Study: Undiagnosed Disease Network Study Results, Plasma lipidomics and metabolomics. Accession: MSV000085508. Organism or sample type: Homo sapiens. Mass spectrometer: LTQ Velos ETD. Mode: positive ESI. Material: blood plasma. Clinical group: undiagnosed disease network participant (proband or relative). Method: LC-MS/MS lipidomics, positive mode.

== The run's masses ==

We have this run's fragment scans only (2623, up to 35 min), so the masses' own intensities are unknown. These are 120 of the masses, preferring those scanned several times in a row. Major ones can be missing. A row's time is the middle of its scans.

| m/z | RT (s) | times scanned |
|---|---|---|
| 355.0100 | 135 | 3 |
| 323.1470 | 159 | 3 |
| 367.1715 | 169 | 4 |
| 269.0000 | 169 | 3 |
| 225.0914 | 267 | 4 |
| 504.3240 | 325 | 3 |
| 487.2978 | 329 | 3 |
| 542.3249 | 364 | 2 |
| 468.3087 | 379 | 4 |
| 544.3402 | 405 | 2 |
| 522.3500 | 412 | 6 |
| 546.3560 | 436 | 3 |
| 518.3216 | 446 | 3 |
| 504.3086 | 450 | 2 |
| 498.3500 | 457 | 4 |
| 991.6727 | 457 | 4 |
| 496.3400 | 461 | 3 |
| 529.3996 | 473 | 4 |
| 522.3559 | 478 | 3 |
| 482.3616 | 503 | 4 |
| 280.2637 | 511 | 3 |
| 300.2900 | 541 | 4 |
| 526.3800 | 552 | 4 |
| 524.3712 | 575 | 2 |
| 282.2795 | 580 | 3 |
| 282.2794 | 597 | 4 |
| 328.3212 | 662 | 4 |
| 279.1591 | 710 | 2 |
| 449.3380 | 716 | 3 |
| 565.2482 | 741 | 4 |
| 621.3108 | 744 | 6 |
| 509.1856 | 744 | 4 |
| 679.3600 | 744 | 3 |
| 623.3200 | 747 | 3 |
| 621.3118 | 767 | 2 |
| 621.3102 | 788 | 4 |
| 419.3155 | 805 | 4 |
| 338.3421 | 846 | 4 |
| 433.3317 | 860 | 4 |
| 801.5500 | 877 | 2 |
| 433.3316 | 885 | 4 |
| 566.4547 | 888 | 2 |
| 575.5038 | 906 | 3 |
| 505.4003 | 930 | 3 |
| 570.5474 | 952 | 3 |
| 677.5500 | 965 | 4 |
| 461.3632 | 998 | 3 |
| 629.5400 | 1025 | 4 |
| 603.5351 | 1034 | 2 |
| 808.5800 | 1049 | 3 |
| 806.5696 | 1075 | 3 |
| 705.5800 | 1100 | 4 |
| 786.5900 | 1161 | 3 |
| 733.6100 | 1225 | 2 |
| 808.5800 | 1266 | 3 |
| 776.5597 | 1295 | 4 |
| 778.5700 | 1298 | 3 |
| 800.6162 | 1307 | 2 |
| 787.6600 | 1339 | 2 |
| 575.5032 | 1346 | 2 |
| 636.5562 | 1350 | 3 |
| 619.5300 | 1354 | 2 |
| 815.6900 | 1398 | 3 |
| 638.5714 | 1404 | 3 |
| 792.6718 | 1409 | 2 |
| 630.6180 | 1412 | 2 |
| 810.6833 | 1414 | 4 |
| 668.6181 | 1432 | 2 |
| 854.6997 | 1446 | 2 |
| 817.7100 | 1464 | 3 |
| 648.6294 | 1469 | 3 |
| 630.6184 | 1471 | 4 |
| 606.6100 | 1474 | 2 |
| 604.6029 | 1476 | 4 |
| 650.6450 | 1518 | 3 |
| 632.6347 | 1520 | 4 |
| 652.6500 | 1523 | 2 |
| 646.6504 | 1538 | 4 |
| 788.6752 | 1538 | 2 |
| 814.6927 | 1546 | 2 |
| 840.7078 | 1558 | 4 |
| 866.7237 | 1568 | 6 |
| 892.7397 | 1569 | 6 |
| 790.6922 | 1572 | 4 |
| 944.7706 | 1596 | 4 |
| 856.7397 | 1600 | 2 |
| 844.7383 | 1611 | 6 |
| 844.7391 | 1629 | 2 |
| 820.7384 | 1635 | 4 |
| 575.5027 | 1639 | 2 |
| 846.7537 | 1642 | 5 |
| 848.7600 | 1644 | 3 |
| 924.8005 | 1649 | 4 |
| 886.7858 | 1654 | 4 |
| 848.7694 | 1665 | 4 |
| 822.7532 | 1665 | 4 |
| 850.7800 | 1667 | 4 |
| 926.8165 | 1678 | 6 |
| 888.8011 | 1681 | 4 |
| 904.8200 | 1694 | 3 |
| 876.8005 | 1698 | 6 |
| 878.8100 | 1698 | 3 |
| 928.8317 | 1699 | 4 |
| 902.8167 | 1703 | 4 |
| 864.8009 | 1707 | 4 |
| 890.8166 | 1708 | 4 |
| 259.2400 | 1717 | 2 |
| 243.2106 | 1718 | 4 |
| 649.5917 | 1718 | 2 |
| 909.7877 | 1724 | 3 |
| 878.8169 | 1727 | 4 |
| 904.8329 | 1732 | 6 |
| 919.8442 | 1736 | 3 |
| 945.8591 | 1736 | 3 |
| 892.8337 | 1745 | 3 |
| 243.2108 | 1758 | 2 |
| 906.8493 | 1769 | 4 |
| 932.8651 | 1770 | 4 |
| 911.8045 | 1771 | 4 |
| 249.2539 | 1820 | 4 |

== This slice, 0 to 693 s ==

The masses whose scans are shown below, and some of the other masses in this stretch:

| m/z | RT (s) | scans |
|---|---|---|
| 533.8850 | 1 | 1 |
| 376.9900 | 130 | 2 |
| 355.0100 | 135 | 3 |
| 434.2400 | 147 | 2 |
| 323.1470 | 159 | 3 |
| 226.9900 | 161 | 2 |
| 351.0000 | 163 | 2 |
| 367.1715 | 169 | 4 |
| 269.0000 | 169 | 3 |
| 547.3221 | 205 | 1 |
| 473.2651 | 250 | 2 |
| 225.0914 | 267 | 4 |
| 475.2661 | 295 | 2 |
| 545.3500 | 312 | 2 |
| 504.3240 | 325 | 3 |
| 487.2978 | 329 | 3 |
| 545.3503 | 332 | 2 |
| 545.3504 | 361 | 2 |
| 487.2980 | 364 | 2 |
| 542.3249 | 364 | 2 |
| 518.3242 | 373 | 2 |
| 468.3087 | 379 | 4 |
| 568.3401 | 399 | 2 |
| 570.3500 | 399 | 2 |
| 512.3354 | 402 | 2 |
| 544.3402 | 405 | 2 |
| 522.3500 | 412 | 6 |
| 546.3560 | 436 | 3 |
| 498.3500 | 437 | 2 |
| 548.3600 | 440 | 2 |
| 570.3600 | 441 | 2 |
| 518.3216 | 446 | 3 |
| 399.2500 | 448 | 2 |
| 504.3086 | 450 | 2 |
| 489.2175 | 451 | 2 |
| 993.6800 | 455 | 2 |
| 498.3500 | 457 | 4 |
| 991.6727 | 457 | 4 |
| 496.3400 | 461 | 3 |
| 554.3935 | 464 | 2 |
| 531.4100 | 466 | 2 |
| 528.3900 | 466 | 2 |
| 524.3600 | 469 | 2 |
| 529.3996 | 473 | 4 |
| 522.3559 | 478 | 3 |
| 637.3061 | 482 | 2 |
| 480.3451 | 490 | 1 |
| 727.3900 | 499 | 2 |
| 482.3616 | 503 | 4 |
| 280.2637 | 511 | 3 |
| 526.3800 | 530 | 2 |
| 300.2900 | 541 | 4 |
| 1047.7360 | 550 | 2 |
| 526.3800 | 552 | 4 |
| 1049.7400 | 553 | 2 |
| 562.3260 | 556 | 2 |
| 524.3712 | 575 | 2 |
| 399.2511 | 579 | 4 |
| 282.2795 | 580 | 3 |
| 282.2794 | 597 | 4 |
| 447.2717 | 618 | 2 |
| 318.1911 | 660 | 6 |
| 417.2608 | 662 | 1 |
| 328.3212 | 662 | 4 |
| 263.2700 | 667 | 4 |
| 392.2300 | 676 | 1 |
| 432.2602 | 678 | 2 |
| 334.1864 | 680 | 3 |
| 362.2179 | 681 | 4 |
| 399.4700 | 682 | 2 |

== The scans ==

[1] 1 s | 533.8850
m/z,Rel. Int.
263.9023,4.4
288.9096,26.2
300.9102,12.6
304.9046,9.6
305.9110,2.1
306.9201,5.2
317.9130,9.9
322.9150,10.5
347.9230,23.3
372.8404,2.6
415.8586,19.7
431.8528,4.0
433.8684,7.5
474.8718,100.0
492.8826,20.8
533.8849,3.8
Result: Reads as inorganic or metal-containing ion. (p = 0.80)

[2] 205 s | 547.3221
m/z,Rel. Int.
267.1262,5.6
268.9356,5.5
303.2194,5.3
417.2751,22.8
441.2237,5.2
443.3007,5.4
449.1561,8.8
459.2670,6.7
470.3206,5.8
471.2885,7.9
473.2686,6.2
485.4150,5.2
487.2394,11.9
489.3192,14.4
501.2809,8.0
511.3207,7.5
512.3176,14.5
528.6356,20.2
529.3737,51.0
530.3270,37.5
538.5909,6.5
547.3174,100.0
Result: Precursor loses C2H6O to 501.2809. No formula scored well. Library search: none.

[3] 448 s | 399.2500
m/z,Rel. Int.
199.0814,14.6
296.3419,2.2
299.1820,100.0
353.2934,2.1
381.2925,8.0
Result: Composition C18H40O7P+; not identified further. This scan alone may not settle the call. Much of the strong signal is not assigned to this ion.

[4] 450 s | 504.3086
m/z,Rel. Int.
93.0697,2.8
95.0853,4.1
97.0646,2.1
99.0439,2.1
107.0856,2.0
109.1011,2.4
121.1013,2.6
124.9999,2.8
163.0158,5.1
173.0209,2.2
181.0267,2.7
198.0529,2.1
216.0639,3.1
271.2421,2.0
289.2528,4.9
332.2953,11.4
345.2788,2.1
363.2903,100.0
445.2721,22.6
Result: [M+H]+ of LPE 20:3, C25H46NO7P (rule-based lipid annotation).
Peak assignments: 95.0853: C7H11+; 163.0158: C5H8O4P+; 289.2528: C20H33O+; 332.2953: C22H38NO+; 363.2903: C23H39O3+; 445.2721: C23H42O6P+ (loss of C2H5NO)

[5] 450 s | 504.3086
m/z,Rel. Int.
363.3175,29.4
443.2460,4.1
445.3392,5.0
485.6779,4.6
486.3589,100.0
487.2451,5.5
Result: Composition C25H47NO7P+; not identified further. This scan alone may not settle the call.

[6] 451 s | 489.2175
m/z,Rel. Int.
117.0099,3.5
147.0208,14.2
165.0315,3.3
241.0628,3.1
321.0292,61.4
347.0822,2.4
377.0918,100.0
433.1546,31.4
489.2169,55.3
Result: Precursor loses C4H8 to 433.1546. Ranked ion formulas (unconfirmed): C23H39O7P2+, score 0.13. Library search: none.

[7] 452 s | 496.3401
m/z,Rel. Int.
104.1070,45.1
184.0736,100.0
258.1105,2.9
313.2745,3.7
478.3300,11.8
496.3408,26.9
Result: Level 3: LPC 16:0 | C24H50NO7P | [M+H]+.
Peak assignments: 104.1070: C5H14NO+; 184.0736: C5H15NO4P+; 478.3300: C24H49NO6P+ (loss of H2O); 496.3408: C24H51NO7P+ precursor

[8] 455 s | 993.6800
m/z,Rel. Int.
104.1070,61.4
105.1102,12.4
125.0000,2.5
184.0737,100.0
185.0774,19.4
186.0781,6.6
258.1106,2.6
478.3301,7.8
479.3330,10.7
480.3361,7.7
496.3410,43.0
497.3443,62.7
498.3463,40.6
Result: Ion formula probably C48H101N2O14P2+. The selected precursor is its M+2 isotope peak. (p = 0.73)

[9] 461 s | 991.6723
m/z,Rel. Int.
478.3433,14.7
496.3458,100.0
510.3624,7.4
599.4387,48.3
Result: Elutes with scan 7, and the two masses fit one molecule, C24H50NO7P, as [M+H]+ there and [2M+H]+ here. So this ion is probably C48H101N2O14P2+.
Peak assignments: 478.3433: C28H49NO3P+

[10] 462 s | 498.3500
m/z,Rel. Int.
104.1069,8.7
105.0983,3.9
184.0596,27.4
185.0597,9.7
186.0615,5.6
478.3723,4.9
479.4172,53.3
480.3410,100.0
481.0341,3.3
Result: Precursor loses H2O to 480.3410. Low-mass fragments fit 104.1069 C5H14NO+. No formula scored well. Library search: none.

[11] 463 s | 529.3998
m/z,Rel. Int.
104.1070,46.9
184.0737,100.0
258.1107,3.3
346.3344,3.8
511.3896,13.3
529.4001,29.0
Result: Precursor loses H2O to 511.3896. Ranked ion formulas (unconfirmed): C32H53N2O4+, score 0.86; C25H58N2O7P+, score 0.12. Top candidate: [M+H]+ of C32H52N2O4. Assuming C32H53N2O4+: assigned ions: 511.3896 C32H51N2O3+, 104.1070 C5H14NO+. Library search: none.

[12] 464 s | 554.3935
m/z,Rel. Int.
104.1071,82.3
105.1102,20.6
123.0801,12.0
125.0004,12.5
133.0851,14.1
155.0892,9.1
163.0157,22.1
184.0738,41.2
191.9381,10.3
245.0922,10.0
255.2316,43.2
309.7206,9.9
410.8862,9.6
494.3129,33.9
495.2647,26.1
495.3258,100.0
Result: Ion formula probably C26H57N3O7P+. This scan alone may not settle the call. (p = 0.69).
Peak assignments: 104.1071: C5H14NO+; 123.0801: C8H11O+; 125.0004: C2H6O4P+; 163.0157: C5H8O4P+; 184.0738: C5H15NO4P+; 255.2316: C16H31O2+

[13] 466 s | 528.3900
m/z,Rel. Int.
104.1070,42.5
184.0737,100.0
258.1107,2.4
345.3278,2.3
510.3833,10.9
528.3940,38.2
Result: Low-mass fragments fit 104.1070 C5H14NO+. Possible markers: 104.1070 (choline). No formula scored well. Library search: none.

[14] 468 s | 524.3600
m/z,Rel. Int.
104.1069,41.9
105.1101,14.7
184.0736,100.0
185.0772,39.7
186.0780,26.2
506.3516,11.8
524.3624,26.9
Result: Ion formula probably C26H53NO7P+. The selected precursor is its M+2 isotope peak. (p = 0.79)

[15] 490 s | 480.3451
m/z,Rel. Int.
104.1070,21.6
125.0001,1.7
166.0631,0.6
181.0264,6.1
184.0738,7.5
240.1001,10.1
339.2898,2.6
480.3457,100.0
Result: C24H51NO6P+; most likely C24H50NO6P as [M+H]+. No structure assigned. (p = 0.96). Likely class: Glycerophospholipids.
Peak assignments: 104.1070: C5H14NO+; 125.0001: C2H6O4P+; 181.0264: C5H10O5P+; 184.0738: C5H15NO4P+; 240.1001: C8H19NO5P+; 339.2898: C21H39O3+; 480.3457: C24H51NO6P+ precursor

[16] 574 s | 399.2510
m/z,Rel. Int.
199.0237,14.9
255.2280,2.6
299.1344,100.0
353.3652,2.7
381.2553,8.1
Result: Composition C18H40O7P+; not identified further. This scan alone may not settle the call. Much of the strong signal is not assigned to this ion.

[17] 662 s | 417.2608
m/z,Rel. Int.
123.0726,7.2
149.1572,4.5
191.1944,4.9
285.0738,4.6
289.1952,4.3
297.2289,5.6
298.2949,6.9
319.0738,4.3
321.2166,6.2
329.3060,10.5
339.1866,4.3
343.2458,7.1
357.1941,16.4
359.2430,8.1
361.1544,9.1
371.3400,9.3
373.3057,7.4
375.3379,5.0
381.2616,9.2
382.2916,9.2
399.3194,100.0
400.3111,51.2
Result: Ion formula probably C18H42O8P+. This ion alone may not settle the call.

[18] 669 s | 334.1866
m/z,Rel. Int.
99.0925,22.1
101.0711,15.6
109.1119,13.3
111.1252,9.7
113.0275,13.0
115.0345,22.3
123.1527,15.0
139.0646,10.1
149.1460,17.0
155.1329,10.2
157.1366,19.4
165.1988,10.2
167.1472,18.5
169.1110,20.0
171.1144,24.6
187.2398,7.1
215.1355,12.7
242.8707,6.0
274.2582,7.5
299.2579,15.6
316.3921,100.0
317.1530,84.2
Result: Low-mass fragments fit 101.0711 C4H9N2O+, 99.0925 C5H11N2+. No formula scored well. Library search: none.

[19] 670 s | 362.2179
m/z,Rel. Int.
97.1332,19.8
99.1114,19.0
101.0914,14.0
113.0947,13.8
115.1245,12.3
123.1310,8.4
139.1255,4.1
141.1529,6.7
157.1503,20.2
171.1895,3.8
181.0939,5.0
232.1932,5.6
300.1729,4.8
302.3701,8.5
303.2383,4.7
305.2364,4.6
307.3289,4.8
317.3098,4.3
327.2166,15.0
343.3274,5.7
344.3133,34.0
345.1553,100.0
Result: Ion formula probably C17H32NO7+. This scan alone may not settle the call.

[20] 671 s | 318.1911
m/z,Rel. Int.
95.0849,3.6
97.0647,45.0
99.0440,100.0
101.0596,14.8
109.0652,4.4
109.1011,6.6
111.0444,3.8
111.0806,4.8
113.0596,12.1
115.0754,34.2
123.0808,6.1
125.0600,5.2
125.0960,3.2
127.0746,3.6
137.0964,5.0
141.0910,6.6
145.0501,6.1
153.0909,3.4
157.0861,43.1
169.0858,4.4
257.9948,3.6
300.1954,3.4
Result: C15H28NO6+; most likely C15H24O6 as [M+NH4]+. No structure assigned. (p = 0.88).
Ranked candidates for C15H24O6 [M+NH4]+: CC=COC1C(C2COC(C)(C)O2)OC2OC(C)(C)OC21: 0.11; other: 0.89
Peak assignments: 97.0647: C6H9O+; 99.0440: C5H7O2+; 101.0596: C5H9O2+; 109.0652: C7H9O+; 109.1011: C8H13+; 111.0806: C7H11O+; 113.0596: C6H9O2+; 115.0754: C6H11O2+; 123.0808: C8H11O+; 125.0600: C7H9O2+; 137.0964: C9H13O+; 141.0910: C8H13O2+; 145.0501: C6H9O4+; 157.0861: C8H13O3+; 169.0858: C9H13O3+

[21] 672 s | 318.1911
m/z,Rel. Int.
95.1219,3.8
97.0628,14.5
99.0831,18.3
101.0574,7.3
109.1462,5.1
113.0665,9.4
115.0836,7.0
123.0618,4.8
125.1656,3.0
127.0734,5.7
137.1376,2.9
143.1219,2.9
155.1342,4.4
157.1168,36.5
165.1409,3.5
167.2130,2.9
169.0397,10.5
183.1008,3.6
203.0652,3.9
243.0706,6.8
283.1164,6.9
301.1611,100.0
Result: Ion formula probably C15H28NO6+. This scan alone may not settle the call.

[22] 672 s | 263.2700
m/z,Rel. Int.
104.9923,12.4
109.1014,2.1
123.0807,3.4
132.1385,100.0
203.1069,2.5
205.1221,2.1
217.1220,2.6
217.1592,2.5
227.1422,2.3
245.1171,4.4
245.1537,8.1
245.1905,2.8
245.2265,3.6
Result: Ion formula probably C14H35N2O2+. (p = 0.74).
Peak assignments: 132.1385: C7H18NO+

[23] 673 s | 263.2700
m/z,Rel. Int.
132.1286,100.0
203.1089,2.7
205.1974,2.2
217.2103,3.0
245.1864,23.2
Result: Ion formula probably C14H35N2O2+. This scan alone may not settle the call. Much of the strong signal is not assigned to this ion.

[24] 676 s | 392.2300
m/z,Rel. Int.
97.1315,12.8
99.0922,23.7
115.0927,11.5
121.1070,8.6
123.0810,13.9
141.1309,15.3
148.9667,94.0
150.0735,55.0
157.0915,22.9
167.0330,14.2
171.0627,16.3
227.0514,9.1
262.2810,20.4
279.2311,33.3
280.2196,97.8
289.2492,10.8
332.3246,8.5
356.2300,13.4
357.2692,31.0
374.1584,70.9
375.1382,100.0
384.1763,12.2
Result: Low-mass fragments fit 123.0810 C8H11O+, 99.0922 C5H11N2+. No formula scored well. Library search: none.

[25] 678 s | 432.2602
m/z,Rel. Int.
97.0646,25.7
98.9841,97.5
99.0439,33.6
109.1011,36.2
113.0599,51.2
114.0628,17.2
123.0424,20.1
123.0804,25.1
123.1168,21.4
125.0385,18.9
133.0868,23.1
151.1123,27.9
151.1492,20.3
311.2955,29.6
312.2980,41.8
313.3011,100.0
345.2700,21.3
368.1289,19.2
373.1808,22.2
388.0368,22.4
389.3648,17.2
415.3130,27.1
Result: Low-mass fragments fit 151.1123 C10H15O+, 133.0868 C6H13O3+, 123.1168 C9H15+, 113.0599 C6H9O2+, 109.1011 C8H13+. Possible markers: 133.0868 (polyethylene glycol unit). No formula scored well. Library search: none.

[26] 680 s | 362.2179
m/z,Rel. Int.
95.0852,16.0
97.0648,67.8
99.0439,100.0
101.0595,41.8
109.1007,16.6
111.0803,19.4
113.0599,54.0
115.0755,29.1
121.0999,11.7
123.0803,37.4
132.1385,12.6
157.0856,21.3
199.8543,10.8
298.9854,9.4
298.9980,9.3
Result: C17H32NO7+; most likely C17H28O7 as [M+NH4]+. No structure assigned. (p = 0.80).
Peak assignments: 95.0852: C7H11+; 97.0648: C6H9O+; 99.0439: C5H7O2+; 101.0595: C5H9O2+; 109.1007: C8H13+; 111.0803: C7H11O+; 113.0599: C6H9O2+; 115.0755: C6H11O2+; 123.0803: C8H11O+; 157.0856: C8H13O3+

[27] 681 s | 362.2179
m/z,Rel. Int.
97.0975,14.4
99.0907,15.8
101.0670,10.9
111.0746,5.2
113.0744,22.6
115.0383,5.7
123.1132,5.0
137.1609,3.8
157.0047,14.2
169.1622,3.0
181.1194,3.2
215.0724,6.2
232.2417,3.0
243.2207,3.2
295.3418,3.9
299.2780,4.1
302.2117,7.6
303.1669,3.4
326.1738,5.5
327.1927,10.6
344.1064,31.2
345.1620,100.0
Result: Composition C17H32NO7+; not identified further. This scan alone may not settle the call.

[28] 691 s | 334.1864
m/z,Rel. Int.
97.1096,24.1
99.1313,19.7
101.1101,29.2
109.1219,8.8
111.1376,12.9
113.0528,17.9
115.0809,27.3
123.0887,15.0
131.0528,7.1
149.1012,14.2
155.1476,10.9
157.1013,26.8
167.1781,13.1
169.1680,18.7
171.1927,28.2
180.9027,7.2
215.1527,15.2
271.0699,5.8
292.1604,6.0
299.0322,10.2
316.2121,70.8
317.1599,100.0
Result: Composition C15H28NO7+; not identified further. This scan alone may not settle the call.

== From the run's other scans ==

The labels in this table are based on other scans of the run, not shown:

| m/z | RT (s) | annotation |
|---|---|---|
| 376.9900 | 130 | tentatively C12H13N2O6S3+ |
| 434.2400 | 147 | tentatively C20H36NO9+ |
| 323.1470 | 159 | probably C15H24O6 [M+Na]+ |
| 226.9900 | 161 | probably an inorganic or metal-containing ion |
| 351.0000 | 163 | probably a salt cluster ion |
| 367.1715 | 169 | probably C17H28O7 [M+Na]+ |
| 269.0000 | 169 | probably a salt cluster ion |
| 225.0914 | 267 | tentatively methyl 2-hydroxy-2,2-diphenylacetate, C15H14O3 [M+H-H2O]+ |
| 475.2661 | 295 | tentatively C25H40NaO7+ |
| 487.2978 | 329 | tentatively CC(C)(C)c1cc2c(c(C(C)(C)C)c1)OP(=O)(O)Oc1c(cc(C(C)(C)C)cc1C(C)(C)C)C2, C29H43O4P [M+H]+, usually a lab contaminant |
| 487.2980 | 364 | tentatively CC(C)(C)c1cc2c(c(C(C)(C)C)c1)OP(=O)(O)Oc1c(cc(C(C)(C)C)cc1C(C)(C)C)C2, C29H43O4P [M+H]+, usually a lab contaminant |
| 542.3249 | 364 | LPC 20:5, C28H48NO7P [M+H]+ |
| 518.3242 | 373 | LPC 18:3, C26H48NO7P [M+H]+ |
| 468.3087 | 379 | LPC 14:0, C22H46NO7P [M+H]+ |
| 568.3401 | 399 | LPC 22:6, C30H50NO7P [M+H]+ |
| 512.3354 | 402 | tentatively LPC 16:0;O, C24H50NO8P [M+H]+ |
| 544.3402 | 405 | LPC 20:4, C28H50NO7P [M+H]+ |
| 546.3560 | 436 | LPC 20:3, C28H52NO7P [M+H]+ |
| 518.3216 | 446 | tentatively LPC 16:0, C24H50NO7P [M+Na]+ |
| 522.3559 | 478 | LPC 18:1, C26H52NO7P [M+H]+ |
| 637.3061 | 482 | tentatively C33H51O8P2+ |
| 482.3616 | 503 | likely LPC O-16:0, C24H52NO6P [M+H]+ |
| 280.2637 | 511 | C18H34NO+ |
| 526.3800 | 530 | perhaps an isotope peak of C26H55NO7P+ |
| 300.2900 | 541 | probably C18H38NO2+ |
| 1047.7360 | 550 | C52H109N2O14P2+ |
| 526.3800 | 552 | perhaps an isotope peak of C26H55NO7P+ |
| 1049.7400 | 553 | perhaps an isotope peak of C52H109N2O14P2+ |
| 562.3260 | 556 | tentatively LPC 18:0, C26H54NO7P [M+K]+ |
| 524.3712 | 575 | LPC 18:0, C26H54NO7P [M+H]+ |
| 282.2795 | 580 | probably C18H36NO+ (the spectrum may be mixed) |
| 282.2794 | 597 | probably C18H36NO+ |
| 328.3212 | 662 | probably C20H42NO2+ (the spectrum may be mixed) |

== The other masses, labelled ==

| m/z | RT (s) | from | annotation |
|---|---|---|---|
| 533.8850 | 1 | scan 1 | probably an inorganic or metal-containing ion |
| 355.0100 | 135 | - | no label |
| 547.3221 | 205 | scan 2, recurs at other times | no label (perhaps background, or a peak's tail) |
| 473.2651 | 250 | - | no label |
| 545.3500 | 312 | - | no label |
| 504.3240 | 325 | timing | probably [M+NH4]+ of the molecule that gives 487.2978 (C29H43O4P), usually a lab contaminant |
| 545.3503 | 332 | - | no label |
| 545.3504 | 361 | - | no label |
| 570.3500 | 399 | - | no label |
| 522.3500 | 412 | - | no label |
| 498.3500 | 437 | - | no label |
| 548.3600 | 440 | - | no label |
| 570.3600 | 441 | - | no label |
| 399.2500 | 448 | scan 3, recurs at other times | probably C18H40O7P+ (the spectrum may be mixed) (perhaps background, or a peak's tail) |
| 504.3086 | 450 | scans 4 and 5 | LPE 20:3, C25H46NO7P [M+H]+ |
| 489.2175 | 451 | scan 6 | no label |
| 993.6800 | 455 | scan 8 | perhaps an isotope peak of C48H101N2O14P2+ |
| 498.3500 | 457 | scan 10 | no label |
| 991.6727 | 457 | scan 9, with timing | probably [2M+H]+ of the molecule that gives 496.3400 (LPC 16:0) |
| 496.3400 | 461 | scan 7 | LPC 16:0, C24H50NO7P [M+H]+ |
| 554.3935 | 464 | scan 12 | tentatively C26H57N3O7P+ |
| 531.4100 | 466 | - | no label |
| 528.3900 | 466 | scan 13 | no label |
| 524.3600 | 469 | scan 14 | perhaps an isotope peak of C26H53NO7P+ |
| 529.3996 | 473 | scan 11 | no label |
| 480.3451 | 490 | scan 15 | probably C24H50NO6P [M+H]+ |
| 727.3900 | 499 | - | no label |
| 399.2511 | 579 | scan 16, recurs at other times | probably C18H40O7P+ (the spectrum may be mixed) (perhaps background, or a peak's tail) |
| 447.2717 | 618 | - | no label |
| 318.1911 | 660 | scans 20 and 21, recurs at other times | probably C15H24O6 [M+NH4]+ (perhaps background, or a peak's tail) |
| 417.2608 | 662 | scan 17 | tentatively C18H42O8P+ |
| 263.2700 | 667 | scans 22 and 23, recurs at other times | tentatively C14H35N2O2+ (perhaps background, or a peak's tail) |
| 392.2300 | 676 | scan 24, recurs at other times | no label (perhaps background, or a peak's tail) |
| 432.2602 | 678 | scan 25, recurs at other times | no label (perhaps background, or a peak's tail) |
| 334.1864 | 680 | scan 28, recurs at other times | probably C15H28NO7+ (perhaps background, or a peak's tail) |
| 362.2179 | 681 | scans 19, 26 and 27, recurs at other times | probably C17H28O7 [M+NH4]+ (perhaps background, or a peak's tail) |
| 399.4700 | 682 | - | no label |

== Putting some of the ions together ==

- At 329 s, 2 masses probably come from one molecule, tentatively CC(C)(C)c1cc2c(c(C(C)(C)C)c1)OP(=O)(O)Oc1c(cc(C(C)(C)C)cc1C(C)(C)C)C2 (C29H43O4P), usually a lab contaminant: 487.2978 [M+H]+ and 504.3240 [M+NH4]+.
- At 461 s, 2 masses probably come from one molecule, LPC 16:0 (C24H50NO7P): 496.3400 [M+H]+ and 991.6727 [2M+H]+.